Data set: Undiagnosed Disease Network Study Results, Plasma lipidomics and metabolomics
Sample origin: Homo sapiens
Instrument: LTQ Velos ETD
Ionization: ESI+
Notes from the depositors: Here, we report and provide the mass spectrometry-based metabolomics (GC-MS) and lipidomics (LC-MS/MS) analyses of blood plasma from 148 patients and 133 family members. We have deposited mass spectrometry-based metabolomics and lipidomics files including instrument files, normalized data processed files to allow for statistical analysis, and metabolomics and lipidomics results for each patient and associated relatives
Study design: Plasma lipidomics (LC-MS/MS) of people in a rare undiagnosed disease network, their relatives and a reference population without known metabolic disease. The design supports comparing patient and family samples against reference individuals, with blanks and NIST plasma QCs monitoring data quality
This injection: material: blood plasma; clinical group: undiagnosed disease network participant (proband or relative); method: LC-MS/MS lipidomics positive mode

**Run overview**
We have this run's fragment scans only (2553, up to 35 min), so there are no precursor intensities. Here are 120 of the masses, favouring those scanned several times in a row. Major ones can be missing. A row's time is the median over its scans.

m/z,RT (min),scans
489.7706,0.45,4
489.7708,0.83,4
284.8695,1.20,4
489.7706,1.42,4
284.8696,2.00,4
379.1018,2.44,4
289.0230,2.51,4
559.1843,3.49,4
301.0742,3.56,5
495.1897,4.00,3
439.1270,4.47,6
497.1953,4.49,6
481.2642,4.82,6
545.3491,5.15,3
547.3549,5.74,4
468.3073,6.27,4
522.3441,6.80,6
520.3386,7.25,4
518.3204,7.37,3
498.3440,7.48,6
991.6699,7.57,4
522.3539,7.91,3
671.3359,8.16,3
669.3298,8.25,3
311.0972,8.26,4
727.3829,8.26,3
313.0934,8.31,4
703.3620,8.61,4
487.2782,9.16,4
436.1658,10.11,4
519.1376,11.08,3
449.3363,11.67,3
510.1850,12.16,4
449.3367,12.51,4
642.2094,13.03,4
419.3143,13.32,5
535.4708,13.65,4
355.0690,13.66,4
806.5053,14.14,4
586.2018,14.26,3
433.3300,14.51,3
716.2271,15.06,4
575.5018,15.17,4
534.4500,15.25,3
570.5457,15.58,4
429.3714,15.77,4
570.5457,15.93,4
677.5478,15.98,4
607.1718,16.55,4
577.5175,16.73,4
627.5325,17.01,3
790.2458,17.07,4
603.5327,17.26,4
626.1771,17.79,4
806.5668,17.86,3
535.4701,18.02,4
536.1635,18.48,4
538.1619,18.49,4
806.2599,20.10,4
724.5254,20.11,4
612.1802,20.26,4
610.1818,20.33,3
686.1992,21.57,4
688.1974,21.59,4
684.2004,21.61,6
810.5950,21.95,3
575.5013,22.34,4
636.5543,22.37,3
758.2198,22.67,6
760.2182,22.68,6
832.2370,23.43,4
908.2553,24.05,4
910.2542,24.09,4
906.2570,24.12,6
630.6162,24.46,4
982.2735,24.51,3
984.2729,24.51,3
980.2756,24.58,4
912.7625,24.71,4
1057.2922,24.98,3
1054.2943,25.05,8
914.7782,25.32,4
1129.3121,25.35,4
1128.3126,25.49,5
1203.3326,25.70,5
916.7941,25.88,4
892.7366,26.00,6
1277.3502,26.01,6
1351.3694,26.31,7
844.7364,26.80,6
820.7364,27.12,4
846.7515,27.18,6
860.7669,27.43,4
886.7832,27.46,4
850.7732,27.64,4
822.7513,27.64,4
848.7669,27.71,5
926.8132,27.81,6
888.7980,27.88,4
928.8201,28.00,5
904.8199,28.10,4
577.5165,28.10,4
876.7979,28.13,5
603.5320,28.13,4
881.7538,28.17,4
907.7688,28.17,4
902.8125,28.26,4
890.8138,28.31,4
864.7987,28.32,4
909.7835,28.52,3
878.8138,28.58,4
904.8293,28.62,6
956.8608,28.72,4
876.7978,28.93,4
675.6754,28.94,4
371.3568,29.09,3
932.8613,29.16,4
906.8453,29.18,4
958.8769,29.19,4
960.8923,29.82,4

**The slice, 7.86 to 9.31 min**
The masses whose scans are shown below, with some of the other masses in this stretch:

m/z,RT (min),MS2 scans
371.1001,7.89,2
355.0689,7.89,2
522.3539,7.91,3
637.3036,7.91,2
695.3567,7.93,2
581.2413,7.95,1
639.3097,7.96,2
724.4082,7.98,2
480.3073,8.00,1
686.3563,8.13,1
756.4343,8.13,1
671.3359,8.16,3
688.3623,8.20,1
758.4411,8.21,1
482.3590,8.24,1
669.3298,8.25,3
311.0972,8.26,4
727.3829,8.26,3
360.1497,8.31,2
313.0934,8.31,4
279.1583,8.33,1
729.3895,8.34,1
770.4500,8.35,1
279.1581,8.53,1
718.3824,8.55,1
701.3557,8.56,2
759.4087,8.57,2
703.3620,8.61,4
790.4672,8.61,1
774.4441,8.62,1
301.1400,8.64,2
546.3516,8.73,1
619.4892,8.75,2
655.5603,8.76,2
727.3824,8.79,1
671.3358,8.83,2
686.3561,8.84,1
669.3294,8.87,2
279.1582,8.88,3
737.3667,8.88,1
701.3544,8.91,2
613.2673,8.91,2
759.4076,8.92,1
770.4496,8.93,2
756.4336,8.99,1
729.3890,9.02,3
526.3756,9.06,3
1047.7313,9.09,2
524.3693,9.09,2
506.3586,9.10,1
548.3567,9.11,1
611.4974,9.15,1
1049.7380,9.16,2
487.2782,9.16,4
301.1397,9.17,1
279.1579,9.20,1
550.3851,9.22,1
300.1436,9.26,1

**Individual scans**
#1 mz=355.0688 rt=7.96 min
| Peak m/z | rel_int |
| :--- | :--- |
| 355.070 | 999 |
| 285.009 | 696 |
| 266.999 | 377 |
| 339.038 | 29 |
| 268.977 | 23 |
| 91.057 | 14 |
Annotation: Likely siloxane background ion.

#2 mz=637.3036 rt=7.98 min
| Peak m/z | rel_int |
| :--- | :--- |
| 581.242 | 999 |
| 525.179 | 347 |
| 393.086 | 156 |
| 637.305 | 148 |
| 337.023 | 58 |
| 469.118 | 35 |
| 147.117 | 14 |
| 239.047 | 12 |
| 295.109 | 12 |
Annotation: Best ion formula, uncertain: C33H51O8P2+. Another ion of the same compound would help confirm this.
Annotated peaks: 337.023 C11H15O8P2+; 393.086 C15H23O8P2+; 525.179 C25H35O8P2+; 581.242 C29H43O8P2+ loss of C4H8; 637.305 C33H51O8P2+ precursor

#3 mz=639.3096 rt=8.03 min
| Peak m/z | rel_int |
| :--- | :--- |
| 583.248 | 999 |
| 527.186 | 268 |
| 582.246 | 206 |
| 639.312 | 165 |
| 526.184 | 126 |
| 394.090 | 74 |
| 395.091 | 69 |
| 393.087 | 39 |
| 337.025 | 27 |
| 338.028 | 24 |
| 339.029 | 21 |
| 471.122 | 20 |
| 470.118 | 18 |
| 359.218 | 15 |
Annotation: Precursor loses C4H8 to 583.248. Formula candidates: C31H47N2O12+, score 0.17. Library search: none.

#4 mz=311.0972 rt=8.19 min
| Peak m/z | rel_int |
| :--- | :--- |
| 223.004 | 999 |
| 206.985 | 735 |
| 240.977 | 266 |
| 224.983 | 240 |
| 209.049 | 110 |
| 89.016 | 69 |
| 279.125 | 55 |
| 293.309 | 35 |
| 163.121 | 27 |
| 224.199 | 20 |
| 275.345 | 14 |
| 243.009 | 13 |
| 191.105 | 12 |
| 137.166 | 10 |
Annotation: Likely siloxane background ion. This scan alone may not settle the call.

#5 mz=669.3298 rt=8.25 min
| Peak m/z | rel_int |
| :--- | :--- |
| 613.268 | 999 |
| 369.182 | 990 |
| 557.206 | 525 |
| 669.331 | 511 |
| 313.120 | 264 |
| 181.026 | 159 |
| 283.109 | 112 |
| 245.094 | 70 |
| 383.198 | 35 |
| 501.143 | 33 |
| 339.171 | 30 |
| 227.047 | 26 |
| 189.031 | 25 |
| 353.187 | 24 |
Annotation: Precursor loses C4H8 to 613.268. Formula candidates: C34H55O9P2+, score 0.18. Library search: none.

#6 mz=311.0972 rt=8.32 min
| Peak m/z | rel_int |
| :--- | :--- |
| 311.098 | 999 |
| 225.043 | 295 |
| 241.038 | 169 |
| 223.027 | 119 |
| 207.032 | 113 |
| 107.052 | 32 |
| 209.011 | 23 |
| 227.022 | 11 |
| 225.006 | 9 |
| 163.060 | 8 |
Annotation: Likely siloxane background ion.

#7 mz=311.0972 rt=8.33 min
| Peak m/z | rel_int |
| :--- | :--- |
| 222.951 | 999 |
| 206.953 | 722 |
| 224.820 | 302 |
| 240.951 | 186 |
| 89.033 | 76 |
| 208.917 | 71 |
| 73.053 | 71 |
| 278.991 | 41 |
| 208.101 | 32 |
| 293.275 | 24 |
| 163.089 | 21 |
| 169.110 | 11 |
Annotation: Likely siloxane background ion. This scan alone may not settle the call.

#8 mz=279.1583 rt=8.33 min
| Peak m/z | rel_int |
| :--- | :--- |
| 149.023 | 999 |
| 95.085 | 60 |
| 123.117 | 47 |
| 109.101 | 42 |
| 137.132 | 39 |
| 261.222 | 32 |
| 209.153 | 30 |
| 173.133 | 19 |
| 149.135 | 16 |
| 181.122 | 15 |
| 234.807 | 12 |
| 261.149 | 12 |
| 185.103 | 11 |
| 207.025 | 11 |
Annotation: Tentatively Dibutyl phthalate, CCCCOC(=O)c1ccccc1C(=O)OCCCC or a related isomer (C16H22O4, [M+H]+). Class: Benzene and substituted derivatives.
Annotated peaks: 95.085 C7H11+; 109.101 C8H13+; 123.117 C9H15+; 149.023 C8H5O3+

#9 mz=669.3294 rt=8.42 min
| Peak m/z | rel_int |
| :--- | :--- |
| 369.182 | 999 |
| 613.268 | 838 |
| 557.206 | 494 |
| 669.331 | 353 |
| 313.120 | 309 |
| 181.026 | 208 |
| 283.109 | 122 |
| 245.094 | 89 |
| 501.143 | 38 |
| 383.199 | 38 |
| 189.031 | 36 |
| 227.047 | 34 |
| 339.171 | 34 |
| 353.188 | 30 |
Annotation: Precursor loses C4H8 to 613.268. Formula candidates: C34H55O9P2+, score 0.17; C41H46N2NaO5+, score 0.14. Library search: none.

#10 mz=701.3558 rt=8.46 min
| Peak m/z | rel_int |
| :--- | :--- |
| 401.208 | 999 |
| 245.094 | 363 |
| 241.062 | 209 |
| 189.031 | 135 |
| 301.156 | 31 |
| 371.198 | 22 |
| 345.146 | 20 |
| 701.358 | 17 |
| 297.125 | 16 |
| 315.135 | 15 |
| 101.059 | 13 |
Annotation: Best ion formula, uncertain: C35H59O10P2+.
Annotated peaks: 189.031 C7H10O4P+; 241.062 C11H14O4P+; 245.094 C11H18O4P+; 401.208 C20H34O6P+; 701.358 C35H59O10P2+ precursor

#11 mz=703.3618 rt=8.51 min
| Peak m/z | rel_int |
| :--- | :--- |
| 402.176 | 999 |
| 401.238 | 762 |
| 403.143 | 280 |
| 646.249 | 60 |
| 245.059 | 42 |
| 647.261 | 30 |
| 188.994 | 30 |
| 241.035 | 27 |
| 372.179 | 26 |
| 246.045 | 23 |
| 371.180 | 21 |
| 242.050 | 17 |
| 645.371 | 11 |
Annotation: Best ion formula, uncertain: C35H59O10P2+. The selected precursor is its M+2 isotope peak.

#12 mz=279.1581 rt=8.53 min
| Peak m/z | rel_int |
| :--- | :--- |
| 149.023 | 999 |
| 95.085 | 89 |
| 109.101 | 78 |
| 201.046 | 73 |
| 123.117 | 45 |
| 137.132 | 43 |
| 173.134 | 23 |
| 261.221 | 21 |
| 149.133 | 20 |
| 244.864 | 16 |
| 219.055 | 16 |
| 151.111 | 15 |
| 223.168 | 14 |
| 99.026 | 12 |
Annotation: Tentatively Dibutyl phthalate, CCCCOC(=O)c1ccccc1C(=O)OCCCC or a related isomer (C16H22O4, [M+H]+). Class: Benzene and substituted derivatives.
Annotated peaks: 95.085 C7H11+; 109.101 C8H13+; 123.117 C9H15+; 137.132 C10H17+; 149.023 C8H5O3+

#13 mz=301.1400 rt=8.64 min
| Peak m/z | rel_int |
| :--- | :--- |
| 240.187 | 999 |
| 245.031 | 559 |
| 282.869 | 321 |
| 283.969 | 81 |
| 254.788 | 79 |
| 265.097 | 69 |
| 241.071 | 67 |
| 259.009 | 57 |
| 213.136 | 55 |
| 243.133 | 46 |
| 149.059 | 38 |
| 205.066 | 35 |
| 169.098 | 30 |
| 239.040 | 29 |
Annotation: Best ion formula, uncertain: C16H22NaO4+. This scan alone may not settle the call.

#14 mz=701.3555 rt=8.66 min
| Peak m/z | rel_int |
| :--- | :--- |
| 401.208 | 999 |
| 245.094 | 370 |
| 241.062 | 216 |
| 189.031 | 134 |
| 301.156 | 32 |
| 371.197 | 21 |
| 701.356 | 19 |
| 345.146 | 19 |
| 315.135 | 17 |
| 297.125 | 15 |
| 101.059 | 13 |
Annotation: Best ion formula, uncertain: C35H59O10P2+.
Annotated peaks: 189.031 C7H10O4P+; 241.062 C11H14O4P+; 245.094 C11H18O4P+; 401.208 C20H34O6P+; 701.356 C35H59O10P2+ precursor

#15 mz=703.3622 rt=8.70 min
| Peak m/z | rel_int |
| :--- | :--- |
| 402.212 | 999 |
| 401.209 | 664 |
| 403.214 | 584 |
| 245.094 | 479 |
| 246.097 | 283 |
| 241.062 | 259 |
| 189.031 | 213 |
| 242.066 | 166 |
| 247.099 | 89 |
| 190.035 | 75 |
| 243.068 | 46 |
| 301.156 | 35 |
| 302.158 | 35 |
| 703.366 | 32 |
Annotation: Best ion formula, uncertain: C35H59O10P2+. The selected precursor is its M+2 isotope peak.

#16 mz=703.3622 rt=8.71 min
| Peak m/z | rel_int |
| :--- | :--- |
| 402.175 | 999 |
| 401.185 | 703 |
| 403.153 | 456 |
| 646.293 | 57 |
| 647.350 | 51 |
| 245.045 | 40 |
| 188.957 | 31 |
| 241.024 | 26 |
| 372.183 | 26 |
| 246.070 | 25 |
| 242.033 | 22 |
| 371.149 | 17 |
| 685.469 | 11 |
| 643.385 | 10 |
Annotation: Best ion formula, uncertain: C35H59O10P2+. The selected precursor is its M+2 isotope peak.

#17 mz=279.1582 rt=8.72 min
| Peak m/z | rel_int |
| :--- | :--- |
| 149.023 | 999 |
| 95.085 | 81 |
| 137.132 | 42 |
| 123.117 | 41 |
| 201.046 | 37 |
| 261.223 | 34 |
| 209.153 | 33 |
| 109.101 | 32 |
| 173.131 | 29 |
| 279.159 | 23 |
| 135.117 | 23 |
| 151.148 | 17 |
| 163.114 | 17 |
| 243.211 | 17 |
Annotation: Ion C16H23O4+, likely [M+H]+ of C16H22O4; structure open. Class: Benzene and substituted derivatives.
Annotated peaks: 95.085 C7H11+; 123.117 C9H15+; 137.132 C10H17+; 149.023 C8H5O3+; 279.159 C16H23O4+ precursor

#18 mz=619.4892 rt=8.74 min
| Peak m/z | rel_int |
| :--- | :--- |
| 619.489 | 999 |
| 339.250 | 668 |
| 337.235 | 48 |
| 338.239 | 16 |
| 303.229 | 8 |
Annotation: Best ion formula, uncertain: C36H68NaO6+. This scan alone may not settle the call.
Annotated peaks: 337.235 C18H34NaO4+; 339.250 C18H36NaO4+; 619.489 C36H68NaO6+ precursor

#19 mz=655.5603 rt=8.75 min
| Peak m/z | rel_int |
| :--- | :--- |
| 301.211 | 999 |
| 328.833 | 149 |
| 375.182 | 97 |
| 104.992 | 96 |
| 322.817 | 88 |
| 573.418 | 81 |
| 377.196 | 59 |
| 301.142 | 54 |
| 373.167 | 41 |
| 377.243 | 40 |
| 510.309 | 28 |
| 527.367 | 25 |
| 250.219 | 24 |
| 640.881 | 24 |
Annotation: Best ion formula, uncertain: C38H75N2O6+. This scan alone may not settle the call.
Annotated peaks: 301.211 C15H29N2O4+

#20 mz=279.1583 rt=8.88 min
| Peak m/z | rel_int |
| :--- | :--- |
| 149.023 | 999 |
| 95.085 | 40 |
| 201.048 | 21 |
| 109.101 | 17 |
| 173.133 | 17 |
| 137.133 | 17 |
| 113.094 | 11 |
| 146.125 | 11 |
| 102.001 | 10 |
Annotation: Tentatively Dibutyl phthalate, CCCCOC(=O)c1ccccc1C(=O)OCCCC or a related isomer (C16H22O4, [M+H]+). Class: Benzene and substituted derivatives.
Annotated peaks: 149.023 C8H5O3+

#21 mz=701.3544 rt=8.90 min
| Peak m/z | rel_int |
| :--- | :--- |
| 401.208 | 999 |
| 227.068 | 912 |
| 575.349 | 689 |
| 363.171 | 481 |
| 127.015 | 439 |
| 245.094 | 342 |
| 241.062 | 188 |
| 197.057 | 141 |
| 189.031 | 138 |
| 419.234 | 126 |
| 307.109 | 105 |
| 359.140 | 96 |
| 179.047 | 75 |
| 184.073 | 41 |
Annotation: Best ion formula, uncertain: C35H59O10P2+.
Annotated peaks: 127.015 C2H8O4P+; 179.047 C6H12O4P+; 189.031 C7H10O4P+; 197.057 C6H14O5P+; 227.068 C7H16O6P+; 241.062 C11H14O4P+; 245.094 C11H18O4P+; 307.109 C16H20O4P+; 359.140 C20H24O4P+; 363.171 C20H28O4P+; 401.208 C20H34O6P+; 419.234 C24H36O4P+; 575.349 C33H52O6P+

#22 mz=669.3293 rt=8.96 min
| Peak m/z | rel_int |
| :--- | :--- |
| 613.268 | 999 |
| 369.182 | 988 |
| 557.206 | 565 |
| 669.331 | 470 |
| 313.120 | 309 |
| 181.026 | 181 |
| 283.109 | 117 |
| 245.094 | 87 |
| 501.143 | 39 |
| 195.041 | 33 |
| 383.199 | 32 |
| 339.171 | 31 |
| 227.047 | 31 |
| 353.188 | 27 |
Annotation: Precursor loses C4H8 to 613.268. Formula candidates: C41H46N2NaO5+, score 0.13. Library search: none.

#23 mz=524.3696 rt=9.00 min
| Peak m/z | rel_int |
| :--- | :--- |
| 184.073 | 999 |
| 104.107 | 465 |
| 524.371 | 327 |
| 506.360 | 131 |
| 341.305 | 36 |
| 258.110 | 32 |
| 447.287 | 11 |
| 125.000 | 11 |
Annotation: lysophosphatidylcholine; LPC 18:0; C26H54NO7P; [M+H]+.
Annotated peaks: 104.107 C5H14NO+; 184.073 C5H15NO4P+; 506.360 C26H53NO6P+ loss of H2O; 524.371 C26H55NO7P+ precursor

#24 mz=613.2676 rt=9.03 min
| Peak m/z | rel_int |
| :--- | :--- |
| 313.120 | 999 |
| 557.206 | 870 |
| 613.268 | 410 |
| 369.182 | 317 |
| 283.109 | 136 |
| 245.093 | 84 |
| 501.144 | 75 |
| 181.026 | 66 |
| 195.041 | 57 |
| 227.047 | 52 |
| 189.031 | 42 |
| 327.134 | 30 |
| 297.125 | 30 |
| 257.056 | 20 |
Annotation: Precursor loses C4H8 to 557.206. Formula candidates: C30H47O9P2+, score 0.15. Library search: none.

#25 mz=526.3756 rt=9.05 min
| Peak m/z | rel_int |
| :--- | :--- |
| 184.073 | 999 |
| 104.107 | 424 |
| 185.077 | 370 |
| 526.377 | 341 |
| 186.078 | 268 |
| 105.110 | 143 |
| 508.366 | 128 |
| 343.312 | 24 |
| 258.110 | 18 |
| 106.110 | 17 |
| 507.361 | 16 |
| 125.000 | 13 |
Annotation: Ion formula C26H55NO7P+; adduct and structure open. Class: Glycerophospholipids. The selected precursor is its M+2 isotope peak.

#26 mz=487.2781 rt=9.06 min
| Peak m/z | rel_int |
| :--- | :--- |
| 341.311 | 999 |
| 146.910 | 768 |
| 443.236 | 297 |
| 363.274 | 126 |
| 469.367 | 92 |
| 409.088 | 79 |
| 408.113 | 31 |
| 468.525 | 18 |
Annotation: Best ion formula, uncertain: C23H45NaO7P+. This scan alone may not settle the call.

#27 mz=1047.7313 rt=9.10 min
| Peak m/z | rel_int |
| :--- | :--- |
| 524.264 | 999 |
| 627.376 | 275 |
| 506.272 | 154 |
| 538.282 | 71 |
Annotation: Comes out with scan 23, and together they fit one molecule, C26H54NO7P, as [M+H]+ there and [2M+H]+ here. So this ion is probably C52H109N2O14P2+.

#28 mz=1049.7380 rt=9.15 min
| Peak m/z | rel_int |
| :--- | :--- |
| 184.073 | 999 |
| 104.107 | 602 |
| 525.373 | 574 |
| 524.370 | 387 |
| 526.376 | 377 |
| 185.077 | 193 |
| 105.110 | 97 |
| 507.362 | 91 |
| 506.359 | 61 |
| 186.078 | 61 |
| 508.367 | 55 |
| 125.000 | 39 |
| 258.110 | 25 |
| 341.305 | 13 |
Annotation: Best ion formula, uncertain: C52H109N2O14P2+. The selected precursor is its M+2 isotope peak.

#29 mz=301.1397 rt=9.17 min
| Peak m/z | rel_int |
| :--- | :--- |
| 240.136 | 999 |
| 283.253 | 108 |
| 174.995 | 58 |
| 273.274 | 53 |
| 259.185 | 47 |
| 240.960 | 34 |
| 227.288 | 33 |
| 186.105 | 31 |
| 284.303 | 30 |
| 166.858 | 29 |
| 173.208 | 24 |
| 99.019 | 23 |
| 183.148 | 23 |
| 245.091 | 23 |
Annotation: Tentatively 2-O-butan-2-yl 1-O-butyl benzene-1,2-dicarboxylate, CCCCOC(=O)c1ccccc1C(=O)OC(C)CC or a related isomer (C16H22O4, [M+Na]+). Class: Benzene and substituted derivatives. Another ion of the same compound would help confirm this.
Annotated peaks: 240.136 C13H20O4+•

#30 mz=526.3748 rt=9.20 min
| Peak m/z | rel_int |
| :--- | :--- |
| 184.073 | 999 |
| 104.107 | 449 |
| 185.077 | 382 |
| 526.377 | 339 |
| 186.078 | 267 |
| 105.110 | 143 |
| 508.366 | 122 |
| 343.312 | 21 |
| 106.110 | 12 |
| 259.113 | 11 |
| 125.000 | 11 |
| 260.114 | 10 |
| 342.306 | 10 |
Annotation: Best ion formula, uncertain: C26H55NO7P+. The selected precursor is its M+2 isotope peak.

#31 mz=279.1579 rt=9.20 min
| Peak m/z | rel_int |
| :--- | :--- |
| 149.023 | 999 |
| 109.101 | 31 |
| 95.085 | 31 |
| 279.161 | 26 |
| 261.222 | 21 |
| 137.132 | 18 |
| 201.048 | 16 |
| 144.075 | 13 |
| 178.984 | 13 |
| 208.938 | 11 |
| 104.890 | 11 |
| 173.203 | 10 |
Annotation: Tentatively Dibutyl phthalate, CCCCOC(=O)c1ccccc1C(=O)OCCCC or a related isomer (C16H22O4, [M+H]+). Class: Benzene and substituted derivatives.
Annotated peaks: 149.023 C8H5O3+; 279.161 C16H23O4+ precursor

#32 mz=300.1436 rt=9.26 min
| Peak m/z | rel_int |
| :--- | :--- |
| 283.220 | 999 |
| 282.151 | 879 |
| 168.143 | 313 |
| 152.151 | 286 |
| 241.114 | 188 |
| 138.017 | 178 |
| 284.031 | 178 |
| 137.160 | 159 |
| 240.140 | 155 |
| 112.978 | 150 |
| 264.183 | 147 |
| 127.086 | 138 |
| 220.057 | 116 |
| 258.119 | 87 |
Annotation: By mass alone: 127.086 C6H11N2O+. No formula scored well. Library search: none.

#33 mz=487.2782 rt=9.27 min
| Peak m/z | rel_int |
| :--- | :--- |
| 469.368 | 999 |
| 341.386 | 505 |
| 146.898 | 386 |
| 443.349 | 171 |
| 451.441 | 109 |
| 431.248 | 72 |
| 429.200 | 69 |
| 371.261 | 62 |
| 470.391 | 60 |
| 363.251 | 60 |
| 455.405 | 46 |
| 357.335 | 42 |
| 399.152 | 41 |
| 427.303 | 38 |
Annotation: Best ion formula, uncertain: C23H45NaO7P+. This scan alone may not settle the call. Much of the strong signal is not assigned to this ion.

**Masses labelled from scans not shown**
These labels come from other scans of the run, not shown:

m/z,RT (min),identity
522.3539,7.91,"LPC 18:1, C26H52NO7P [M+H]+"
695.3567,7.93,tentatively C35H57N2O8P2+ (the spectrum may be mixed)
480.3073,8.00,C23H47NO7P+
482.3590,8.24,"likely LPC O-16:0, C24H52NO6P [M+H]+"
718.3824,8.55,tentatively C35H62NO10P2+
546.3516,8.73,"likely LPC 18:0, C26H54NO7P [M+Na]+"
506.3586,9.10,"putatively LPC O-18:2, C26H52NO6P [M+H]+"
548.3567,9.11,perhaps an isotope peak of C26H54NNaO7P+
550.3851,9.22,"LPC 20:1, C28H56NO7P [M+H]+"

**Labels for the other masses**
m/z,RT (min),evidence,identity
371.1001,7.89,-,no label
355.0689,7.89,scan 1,probably a siloxane background ion
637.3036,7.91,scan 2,tentatively C33H51O8P2+
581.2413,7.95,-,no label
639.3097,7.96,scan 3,no label
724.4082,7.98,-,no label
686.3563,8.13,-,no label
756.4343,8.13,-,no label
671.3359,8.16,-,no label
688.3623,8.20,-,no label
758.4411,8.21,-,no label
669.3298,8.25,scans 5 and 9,no label
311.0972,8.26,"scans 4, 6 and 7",probably a siloxane background ion
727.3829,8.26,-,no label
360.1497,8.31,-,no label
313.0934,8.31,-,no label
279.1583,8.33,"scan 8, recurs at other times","tentatively Dibutyl phthalate or an isomer, C16H22O4 [M+H]+, usually a lab contaminant (perhaps background, or a peak's tail)"
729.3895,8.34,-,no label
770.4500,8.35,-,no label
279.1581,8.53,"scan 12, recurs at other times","tentatively Dibutyl phthalate or an isomer, C16H22O4 [M+H]+, usually a lab contaminant (perhaps background, or a peak's tail)"
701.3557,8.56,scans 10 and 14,tentatively C35H59O10P2+
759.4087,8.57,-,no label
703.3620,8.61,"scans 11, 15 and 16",perhaps an isotope peak of C35H59O10P2+
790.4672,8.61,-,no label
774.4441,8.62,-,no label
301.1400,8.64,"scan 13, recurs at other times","tentatively C16H22NaO4+ (perhaps background, or a peak's tail)"
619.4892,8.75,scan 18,tentatively C36H68NaO6+
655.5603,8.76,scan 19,tentatively C38H75N2O6+
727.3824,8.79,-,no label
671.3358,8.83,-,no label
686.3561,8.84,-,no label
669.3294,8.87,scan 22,no label
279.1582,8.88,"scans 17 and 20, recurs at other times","tentatively Dibutyl phthalate or an isomer, C16H22O4 [M+H]+, usually a lab contaminant (perhaps background, or a peak's tail)"
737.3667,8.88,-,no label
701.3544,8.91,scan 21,tentatively C35H59O10P2+
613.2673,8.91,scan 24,no label
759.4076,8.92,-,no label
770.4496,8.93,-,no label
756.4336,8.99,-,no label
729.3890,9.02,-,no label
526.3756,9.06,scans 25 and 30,perhaps an isotope peak of C26H55NO7P+
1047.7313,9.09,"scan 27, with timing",probably [2M+H]+ of the molecule that gives 524.3693 (LPC 18:0)
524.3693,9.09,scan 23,"LPC 18:0, C26H54NO7P [M+H]+"
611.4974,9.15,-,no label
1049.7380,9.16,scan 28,perhaps an isotope peak of C52H109N2O14P2+
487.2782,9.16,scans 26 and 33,tentatively C23H45NaO7P+
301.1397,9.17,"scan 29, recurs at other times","tentatively 2-O-butan-2-yl 1-O-butyl benzene-1,2-dicarboxylate or an isomer, C16H22O4 [M+Na]+, usually a lab contaminant (perhaps background, or a peak's tail)"
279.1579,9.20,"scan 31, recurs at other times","tentatively Dibutyl phthalate or an isomer, C16H22O4 [M+H]+, usually a lab contaminant (perhaps background, or a peak's tail)"
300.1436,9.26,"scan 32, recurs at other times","no label (perhaps background, or a peak's tail)"

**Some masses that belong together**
- At 9.09 min, 2 masses probably come from one molecule, LPC 18:0 (C26H54NO7P): 524.3693 [M+H]+ and 1047.7313 [2M+H]+.